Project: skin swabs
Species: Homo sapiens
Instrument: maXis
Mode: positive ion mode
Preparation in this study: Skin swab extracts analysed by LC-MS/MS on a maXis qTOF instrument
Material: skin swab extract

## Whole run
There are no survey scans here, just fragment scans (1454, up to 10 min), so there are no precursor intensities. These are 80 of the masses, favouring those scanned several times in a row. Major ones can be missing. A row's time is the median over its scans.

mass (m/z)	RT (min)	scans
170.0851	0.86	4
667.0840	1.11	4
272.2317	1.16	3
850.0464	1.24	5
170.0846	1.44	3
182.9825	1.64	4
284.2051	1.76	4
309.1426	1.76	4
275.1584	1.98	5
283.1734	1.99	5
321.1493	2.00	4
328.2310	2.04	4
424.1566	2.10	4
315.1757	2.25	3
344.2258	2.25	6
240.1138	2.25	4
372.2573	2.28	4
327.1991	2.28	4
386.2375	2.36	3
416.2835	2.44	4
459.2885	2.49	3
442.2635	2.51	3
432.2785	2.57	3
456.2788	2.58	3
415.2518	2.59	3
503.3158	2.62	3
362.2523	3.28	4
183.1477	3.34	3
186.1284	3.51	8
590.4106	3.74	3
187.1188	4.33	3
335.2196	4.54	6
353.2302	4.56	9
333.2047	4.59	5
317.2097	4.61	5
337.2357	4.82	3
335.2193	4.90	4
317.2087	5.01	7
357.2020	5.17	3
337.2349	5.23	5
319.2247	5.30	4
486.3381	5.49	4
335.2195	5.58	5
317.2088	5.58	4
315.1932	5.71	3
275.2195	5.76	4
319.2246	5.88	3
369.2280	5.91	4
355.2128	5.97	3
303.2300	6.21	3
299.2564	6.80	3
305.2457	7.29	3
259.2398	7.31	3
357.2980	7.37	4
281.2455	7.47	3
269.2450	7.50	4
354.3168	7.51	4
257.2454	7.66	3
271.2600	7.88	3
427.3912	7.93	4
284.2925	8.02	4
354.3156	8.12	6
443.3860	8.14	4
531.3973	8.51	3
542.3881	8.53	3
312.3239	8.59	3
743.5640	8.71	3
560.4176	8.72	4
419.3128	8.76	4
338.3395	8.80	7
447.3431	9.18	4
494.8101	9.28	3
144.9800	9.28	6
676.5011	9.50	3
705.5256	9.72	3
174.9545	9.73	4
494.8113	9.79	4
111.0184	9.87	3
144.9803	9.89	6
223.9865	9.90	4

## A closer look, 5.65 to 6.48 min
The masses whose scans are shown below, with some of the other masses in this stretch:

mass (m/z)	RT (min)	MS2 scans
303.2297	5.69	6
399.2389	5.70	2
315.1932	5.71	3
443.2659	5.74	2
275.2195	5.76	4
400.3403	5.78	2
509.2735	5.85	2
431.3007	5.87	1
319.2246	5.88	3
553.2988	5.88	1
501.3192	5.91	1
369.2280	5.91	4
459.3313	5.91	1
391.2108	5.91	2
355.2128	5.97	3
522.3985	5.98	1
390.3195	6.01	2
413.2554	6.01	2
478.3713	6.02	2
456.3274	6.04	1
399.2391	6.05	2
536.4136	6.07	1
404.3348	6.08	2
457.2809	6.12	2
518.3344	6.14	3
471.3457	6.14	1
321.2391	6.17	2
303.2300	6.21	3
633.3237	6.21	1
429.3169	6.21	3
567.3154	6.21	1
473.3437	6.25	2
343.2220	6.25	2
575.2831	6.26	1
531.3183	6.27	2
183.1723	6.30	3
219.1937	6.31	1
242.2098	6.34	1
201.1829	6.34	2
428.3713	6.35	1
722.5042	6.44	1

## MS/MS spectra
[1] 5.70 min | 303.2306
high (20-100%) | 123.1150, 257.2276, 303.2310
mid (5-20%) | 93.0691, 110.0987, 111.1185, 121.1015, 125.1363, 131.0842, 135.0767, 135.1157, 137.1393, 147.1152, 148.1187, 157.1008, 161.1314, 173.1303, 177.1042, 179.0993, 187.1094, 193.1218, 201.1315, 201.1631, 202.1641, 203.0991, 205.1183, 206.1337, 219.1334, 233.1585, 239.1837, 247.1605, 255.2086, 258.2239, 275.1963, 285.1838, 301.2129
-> Ion formula C20H31O2+; adduct and structure open.
Candidates for C20H30O2 [M+H]+, with the chance of each: C=CC1(C)C=C2CCC3C(C)(C(=O)O)CCCC3(C)C2CC1: 0.25 | not listed: 0.75
Assigned peaks: 93.0691: C7H9+ | 111.1185: C8H15+ | 121.1015: C9H13+ | 123.1150: C9H15+ | 131.0842: C10H11+ | 135.1157: C10H15+ | 147.1152: C11H15+ | 157.1008: C12H13+ | 161.1314: C12H17+ | 173.1303: C13H17+ | 187.1094: C13H15O+ | 193.1218: C12H17O2+ | 201.1631: C15H21+ | 255.2086: C19H27+ loss of CH4O2 | 257.2276: C19H29+ loss of CH2O2 | 303.2310: C20H31O2+ (precursor)

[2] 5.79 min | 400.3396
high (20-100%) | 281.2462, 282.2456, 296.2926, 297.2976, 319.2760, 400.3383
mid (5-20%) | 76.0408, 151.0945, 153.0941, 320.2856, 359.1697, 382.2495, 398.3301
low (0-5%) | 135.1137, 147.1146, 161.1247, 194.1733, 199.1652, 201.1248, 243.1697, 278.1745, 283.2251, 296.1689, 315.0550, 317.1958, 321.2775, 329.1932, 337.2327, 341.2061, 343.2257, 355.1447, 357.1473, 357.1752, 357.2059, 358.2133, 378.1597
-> Best ion formula, uncertain: C23H46NO4+.
Assigned peaks: 76.0408: C2H6NO2+ | 151.0945: C6H15O4+ | 201.1248: C14H17O+ | 281.2462: C18H33O2+ | 282.2456: C17H32NO2+ | 283.2251: C17H31O3+ | 296.2926: C19H38NO+ | 400.3383: C23H46NO4+ (precursor)

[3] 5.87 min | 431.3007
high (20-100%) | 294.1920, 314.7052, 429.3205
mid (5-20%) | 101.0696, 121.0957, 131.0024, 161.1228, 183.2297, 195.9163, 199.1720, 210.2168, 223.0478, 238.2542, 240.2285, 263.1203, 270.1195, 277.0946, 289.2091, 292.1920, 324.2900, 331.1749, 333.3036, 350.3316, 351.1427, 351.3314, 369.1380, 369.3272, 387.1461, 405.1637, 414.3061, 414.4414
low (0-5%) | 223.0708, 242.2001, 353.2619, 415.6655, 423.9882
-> Small ions: 121.0957 C4H13N2O2+, 101.0696 C4H9N2O+.

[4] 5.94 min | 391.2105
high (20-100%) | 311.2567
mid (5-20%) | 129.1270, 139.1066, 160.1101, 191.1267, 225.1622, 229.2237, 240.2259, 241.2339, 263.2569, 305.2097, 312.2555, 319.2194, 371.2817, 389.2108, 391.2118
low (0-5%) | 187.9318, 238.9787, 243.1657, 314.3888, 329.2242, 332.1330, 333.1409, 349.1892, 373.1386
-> Best ion formula, uncertain: C17H36NaO6S+. A better scan would help confirm this.
Candidates for C17H36O6S [M+Na]+, with the chance of each: 2-(2-tridecoxyethoxy)ethyl hydrogen sulfate, CCCCCCCCCCCCCOCCOCCOS(=O)(=O)O: 0.26 | not listed: 0.74
Assigned peaks: 129.1270: C8H17O+ | 191.1267: C9H19O4+ | 311.2567: C17H36NaO3+ loss of SO3 | 391.2118: C17H36NaO6S+ (precursor)

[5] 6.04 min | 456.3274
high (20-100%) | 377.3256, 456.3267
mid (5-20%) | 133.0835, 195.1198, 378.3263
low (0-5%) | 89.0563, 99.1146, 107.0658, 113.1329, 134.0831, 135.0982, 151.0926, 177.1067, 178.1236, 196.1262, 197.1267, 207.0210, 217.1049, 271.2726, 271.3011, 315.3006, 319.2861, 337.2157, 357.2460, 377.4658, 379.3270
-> Ion C23H47NNaO6+, likely [M+Na]+ of C23H47NO6; structure open. This ion alone may not settle the call.
Assigned peaks: 319.2861: C18H39O4+ | 377.3256: C21H45O5+ loss of C2H2NNaO | 456.3267: C23H47NNaO6+ (precursor)

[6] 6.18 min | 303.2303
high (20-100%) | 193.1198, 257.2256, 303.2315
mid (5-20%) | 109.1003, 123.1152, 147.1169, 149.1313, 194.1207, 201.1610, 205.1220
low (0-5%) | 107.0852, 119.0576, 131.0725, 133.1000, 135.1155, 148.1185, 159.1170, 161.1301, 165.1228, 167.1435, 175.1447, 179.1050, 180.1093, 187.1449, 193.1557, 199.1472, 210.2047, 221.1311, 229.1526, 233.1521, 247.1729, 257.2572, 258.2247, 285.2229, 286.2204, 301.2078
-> Ion formula C18H32NaO2+; adduct and structure open. This ion alone may not settle the call.
Assigned peaks: 107.0852: C8H11+ | 147.1169: C11H15+ | 159.1170: C12H15+ | 167.1435: C11H19O+ | 193.1557: C11H22NaO+ | 205.1220: C11H18NaO2+ loss of C7H14 | 233.1521: C13H22NaO2+ loss of C5H10 | 303.2315: C18H32NaO2+ (precursor)

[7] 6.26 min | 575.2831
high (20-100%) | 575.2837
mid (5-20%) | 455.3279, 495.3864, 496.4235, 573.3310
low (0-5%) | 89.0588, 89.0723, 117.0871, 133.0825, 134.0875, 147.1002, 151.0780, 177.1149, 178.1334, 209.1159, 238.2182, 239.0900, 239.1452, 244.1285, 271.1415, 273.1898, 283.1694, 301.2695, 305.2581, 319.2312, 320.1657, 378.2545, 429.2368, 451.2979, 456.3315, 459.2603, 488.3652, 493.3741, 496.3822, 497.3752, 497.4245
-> Small ions: 89.0723 C3H9N2O+, 89.0588 C4H9O2+.

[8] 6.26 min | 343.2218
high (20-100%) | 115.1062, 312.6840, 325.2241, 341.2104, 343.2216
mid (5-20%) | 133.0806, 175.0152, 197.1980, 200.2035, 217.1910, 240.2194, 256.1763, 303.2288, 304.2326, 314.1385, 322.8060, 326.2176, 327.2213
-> Best ion formula, uncertain: C20H32NaO3+. A better scan would help confirm this.

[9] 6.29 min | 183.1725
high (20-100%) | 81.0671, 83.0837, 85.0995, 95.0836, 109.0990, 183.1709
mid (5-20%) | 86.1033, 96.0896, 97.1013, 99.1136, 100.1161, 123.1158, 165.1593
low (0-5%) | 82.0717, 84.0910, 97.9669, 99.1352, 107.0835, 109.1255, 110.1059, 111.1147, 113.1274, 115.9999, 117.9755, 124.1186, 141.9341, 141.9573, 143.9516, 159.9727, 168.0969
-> Tentatively Dodecanoic acid, CCCCCCCCCCCC(=O)O or a related isomer (C12H24O2, [M+H-H2O]+). A better scan would help confirm this.
Assigned peaks: 83.0837: C6H11+ | 85.0995: C6H13+ loss of C6H10O | 95.0836: C7H11+ loss of C5H12O | 97.1013: C7H13+ loss of C5H10O | 123.1158: C9H15+ loss of C3H8O

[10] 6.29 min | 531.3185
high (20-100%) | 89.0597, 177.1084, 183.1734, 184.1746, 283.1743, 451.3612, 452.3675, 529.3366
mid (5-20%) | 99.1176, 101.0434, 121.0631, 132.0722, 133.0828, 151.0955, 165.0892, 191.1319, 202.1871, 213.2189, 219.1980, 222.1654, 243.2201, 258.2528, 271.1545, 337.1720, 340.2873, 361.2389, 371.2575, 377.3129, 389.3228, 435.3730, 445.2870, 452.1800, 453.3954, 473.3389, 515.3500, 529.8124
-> Best ion formula, uncertain: C24H51O10S+.
Candidates for C24H50O10S [M+H]+, with the chance of each: CCCCCCCCCCCCOCCOCCOCCOCCOCCOCCOS(=O)(=O)O: 0.38 | not listed: 0.62
Assigned peaks: 89.0597: C4H9O2+ | 99.1176: C7H15+ | 101.0434: C5H9S+ | 121.0631: C8H9O+ | 151.0955: C6H15O4+ | 165.0892: C10H13O2+ | 183.1734: C12H23O+ | 213.2189: C14H29O+ | 271.1545: C14H23O5+ | 371.2575: C21H39O3S+ | 389.3228: C22H45O5+ | 451.3612: C24H51O7+ loss of SO3

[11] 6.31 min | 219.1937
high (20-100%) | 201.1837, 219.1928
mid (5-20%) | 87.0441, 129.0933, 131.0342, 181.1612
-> Best ion formula, uncertain: C12H27O3+.
Assigned peaks: 87.0441: C4H7O2+ | 201.1837: C12H25O2+ loss of H2O | 219.1928: C12H27O3+ (precursor)

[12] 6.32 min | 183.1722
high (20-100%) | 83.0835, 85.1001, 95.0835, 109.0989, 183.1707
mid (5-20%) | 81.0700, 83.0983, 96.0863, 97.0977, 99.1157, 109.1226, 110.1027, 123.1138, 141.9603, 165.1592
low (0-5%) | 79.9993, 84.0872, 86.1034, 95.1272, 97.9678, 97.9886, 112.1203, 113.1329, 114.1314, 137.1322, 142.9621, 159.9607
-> Ion C12H23O+, likely [M+H-H2O]+ of C12H24O2; structure open. A better scan would help confirm this.
Candidates for C12H24O2 [M+H-H2O]+, with the chance of each: Dodecanoic acid, CCCCCCCCCCCC(=O)O: 0.23 | not listed: 0.77
Assigned peaks: 81.0700: C6H9+ | 83.0835: C6H11+ | 85.1001: C6H13+ loss of C6H10O | 95.0835: C7H11+ loss of C5H12O | 99.1157: C7H15+ loss of C5H8O | 113.1329: C8H17+ loss of C4H6O | 137.1322: C10H17+ loss of C2H6O

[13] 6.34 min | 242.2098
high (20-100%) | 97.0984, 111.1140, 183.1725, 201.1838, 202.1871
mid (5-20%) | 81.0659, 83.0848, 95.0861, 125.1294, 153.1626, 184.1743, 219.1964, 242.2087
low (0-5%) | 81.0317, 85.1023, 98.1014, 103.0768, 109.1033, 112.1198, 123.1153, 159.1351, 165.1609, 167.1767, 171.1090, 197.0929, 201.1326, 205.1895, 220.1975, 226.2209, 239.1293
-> Best ion formula, uncertain: C14H28NO2+.
Assigned peaks: 81.0317: C5H5O+ | 83.0848: C6H11+ | 95.0861: C7H11+ | 103.0768: C5H11O2+ | 123.1153: C9H15+ | 153.1626: C11H21+ loss of C3H7NO2 | 183.1725: C12H23O+ loss of C2H5NO | 201.1838: C12H25O2+ loss of C2H3N | 242.2087: C14H28NO2+ (precursor)

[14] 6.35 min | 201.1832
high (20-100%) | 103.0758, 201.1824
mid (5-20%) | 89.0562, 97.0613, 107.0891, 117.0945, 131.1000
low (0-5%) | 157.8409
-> Appears at about the same time as scan 9, and together they fit one molecule, C12H24O2, as [M+H-H2O]+ there and [M+H]+ here. That would make the ion C12H25O2+.

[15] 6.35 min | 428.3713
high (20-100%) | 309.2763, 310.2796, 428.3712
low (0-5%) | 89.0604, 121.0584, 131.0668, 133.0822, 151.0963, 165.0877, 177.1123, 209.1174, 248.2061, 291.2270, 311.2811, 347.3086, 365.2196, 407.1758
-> Tentatively CCCCCCCCC=CCCCCCCCC(=O)OCC[N+](C)(CCO)CCO or a related isomer (C25H50NO4, [M]+).
Assigned peaks: 309.2763: C20H37O2+ | 428.3712: C25H50NO4+ (precursor)

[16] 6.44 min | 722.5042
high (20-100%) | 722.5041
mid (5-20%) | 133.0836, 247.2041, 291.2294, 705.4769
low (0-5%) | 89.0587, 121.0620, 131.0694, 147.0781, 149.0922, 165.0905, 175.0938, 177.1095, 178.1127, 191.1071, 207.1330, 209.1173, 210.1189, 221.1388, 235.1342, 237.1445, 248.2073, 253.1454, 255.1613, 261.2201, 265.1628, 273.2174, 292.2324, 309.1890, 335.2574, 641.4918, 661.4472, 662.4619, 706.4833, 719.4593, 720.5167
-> Tentatively CCCCCCCCCc1ccc(OCCOCCOCCOCCOCCOCCOCCOCCOCCOCCOCCO)cc1 or a related isomer (C37H68O12, [M+NH4]+).
Candidates for C37H68O12 [M+NH4]+, with the chance of each: CCCCCCCCCc1ccc(OCCOCCOCCOCCOCCOCCOCCOCCOCCOCCOCCO)cc1: 0.27 | CCCCCCC(C)(C)c1ccc(OCCOCCOCCOCCOCCOCCOCCOCCOCCOCCOCCO)cc1: 0.14 | CCC(C)CCC(CC)c1ccc(OCCOCCOCCOCCOCCOCCOCCOCCOCCOCCOCCO)cc1: 0.03 | not listed: 0.56
Assigned peaks: 89.0587: C4H9O2+ | 131.0694: C6H11O3+ | 165.0905: C10H13O2+ | 191.1071: C12H15O2+ | 209.1173: C12H17O3+ | 221.1388: C10H21O5+ | 235.1342: C14H19O3+ | 247.2041: C17H27O+ | 261.2201: C18H29O+ | 265.1628: C12H25O6+ | 291.2294: C19H31O2+ | 309.1890: C14H29O7+ | 335.2574: C21H35O3+ | 661.4472: C35H65O11+ loss of C2H7NO | 705.4769: C37H69O12+ loss of NH3 | 722.5041: C37H72NO12+ (precursor)

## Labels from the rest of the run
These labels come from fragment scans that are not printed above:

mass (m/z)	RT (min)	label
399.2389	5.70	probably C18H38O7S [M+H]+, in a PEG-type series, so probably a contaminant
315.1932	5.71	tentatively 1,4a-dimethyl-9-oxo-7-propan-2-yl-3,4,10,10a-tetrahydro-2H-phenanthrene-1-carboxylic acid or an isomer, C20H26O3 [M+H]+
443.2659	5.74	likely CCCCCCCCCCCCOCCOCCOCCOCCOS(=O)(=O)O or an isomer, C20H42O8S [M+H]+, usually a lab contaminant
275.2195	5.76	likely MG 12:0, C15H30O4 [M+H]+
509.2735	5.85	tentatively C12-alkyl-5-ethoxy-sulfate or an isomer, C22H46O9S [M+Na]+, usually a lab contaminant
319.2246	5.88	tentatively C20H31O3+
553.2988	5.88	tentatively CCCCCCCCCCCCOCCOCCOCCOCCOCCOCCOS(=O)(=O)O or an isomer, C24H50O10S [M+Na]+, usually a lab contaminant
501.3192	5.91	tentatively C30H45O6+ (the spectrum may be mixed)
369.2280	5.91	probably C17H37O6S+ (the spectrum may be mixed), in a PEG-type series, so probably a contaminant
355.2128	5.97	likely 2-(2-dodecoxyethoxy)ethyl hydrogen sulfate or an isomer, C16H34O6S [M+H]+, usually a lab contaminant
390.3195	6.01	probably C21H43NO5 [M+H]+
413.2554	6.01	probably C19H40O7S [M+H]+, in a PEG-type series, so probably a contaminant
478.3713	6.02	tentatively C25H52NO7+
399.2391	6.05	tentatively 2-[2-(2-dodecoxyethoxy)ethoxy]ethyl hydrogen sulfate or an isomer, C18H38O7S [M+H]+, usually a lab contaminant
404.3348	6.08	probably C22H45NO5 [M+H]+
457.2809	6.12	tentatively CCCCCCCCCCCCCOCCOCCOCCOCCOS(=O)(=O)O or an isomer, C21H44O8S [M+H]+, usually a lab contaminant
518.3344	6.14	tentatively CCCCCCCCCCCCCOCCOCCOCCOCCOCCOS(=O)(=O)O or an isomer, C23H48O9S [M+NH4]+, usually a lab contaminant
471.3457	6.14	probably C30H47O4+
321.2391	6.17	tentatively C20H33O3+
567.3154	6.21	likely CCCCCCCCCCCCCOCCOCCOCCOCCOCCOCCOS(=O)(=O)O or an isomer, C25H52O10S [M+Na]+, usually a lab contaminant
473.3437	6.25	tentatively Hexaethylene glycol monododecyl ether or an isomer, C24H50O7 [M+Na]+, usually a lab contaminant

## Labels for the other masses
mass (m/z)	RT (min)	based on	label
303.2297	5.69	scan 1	C20H31O2+
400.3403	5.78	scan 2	tentatively C23H46NO4+
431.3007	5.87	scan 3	unknown
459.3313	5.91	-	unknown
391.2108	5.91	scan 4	tentatively C17H36NaO6S+
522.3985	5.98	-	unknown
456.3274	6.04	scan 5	probably C23H47NO6 [M+Na]+
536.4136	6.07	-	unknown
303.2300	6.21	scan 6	probably C18H32NaO2+
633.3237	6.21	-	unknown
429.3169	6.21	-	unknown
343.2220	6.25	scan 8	tentatively C20H32NaO3+
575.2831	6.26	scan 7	unknown
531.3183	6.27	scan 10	tentatively C24H51O10S+, in a PEG-type series, so probably a contaminant
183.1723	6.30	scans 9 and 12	tentatively Dodecanoic acid or an isomer, C12H24O2 [M+H-H2O]+
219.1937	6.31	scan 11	tentatively C12H27O3+
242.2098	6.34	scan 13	tentatively C14H28NO2+
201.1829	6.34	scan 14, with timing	probably [M+H]+ of the molecule that gives 183.1723 (tentatively Dodecanoic acid or an isomer)
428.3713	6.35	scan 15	tentatively CCCCCCCCC=CCCCCCCCC(=O)OCC[N+](C)(CCO)CCO or an isomer, C25H50NO4 [M]+, usually a lab contaminant
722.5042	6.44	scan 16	tentatively CCCCCCCCCc1ccc(OCCOCCOCCOCCOCCOCCOCCOCCOCCOCCOCCO)cc1 or an isomer, C37H68O12 [M+NH4]+, usually a lab contaminant

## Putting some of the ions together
- At 6.30 min, 2 masses probably come from one molecule, tentatively Dodecanoic acid or an isomer (C12H24O2): 183.1723 [M+H-H2O]+ and 201.1829 [M+H]+.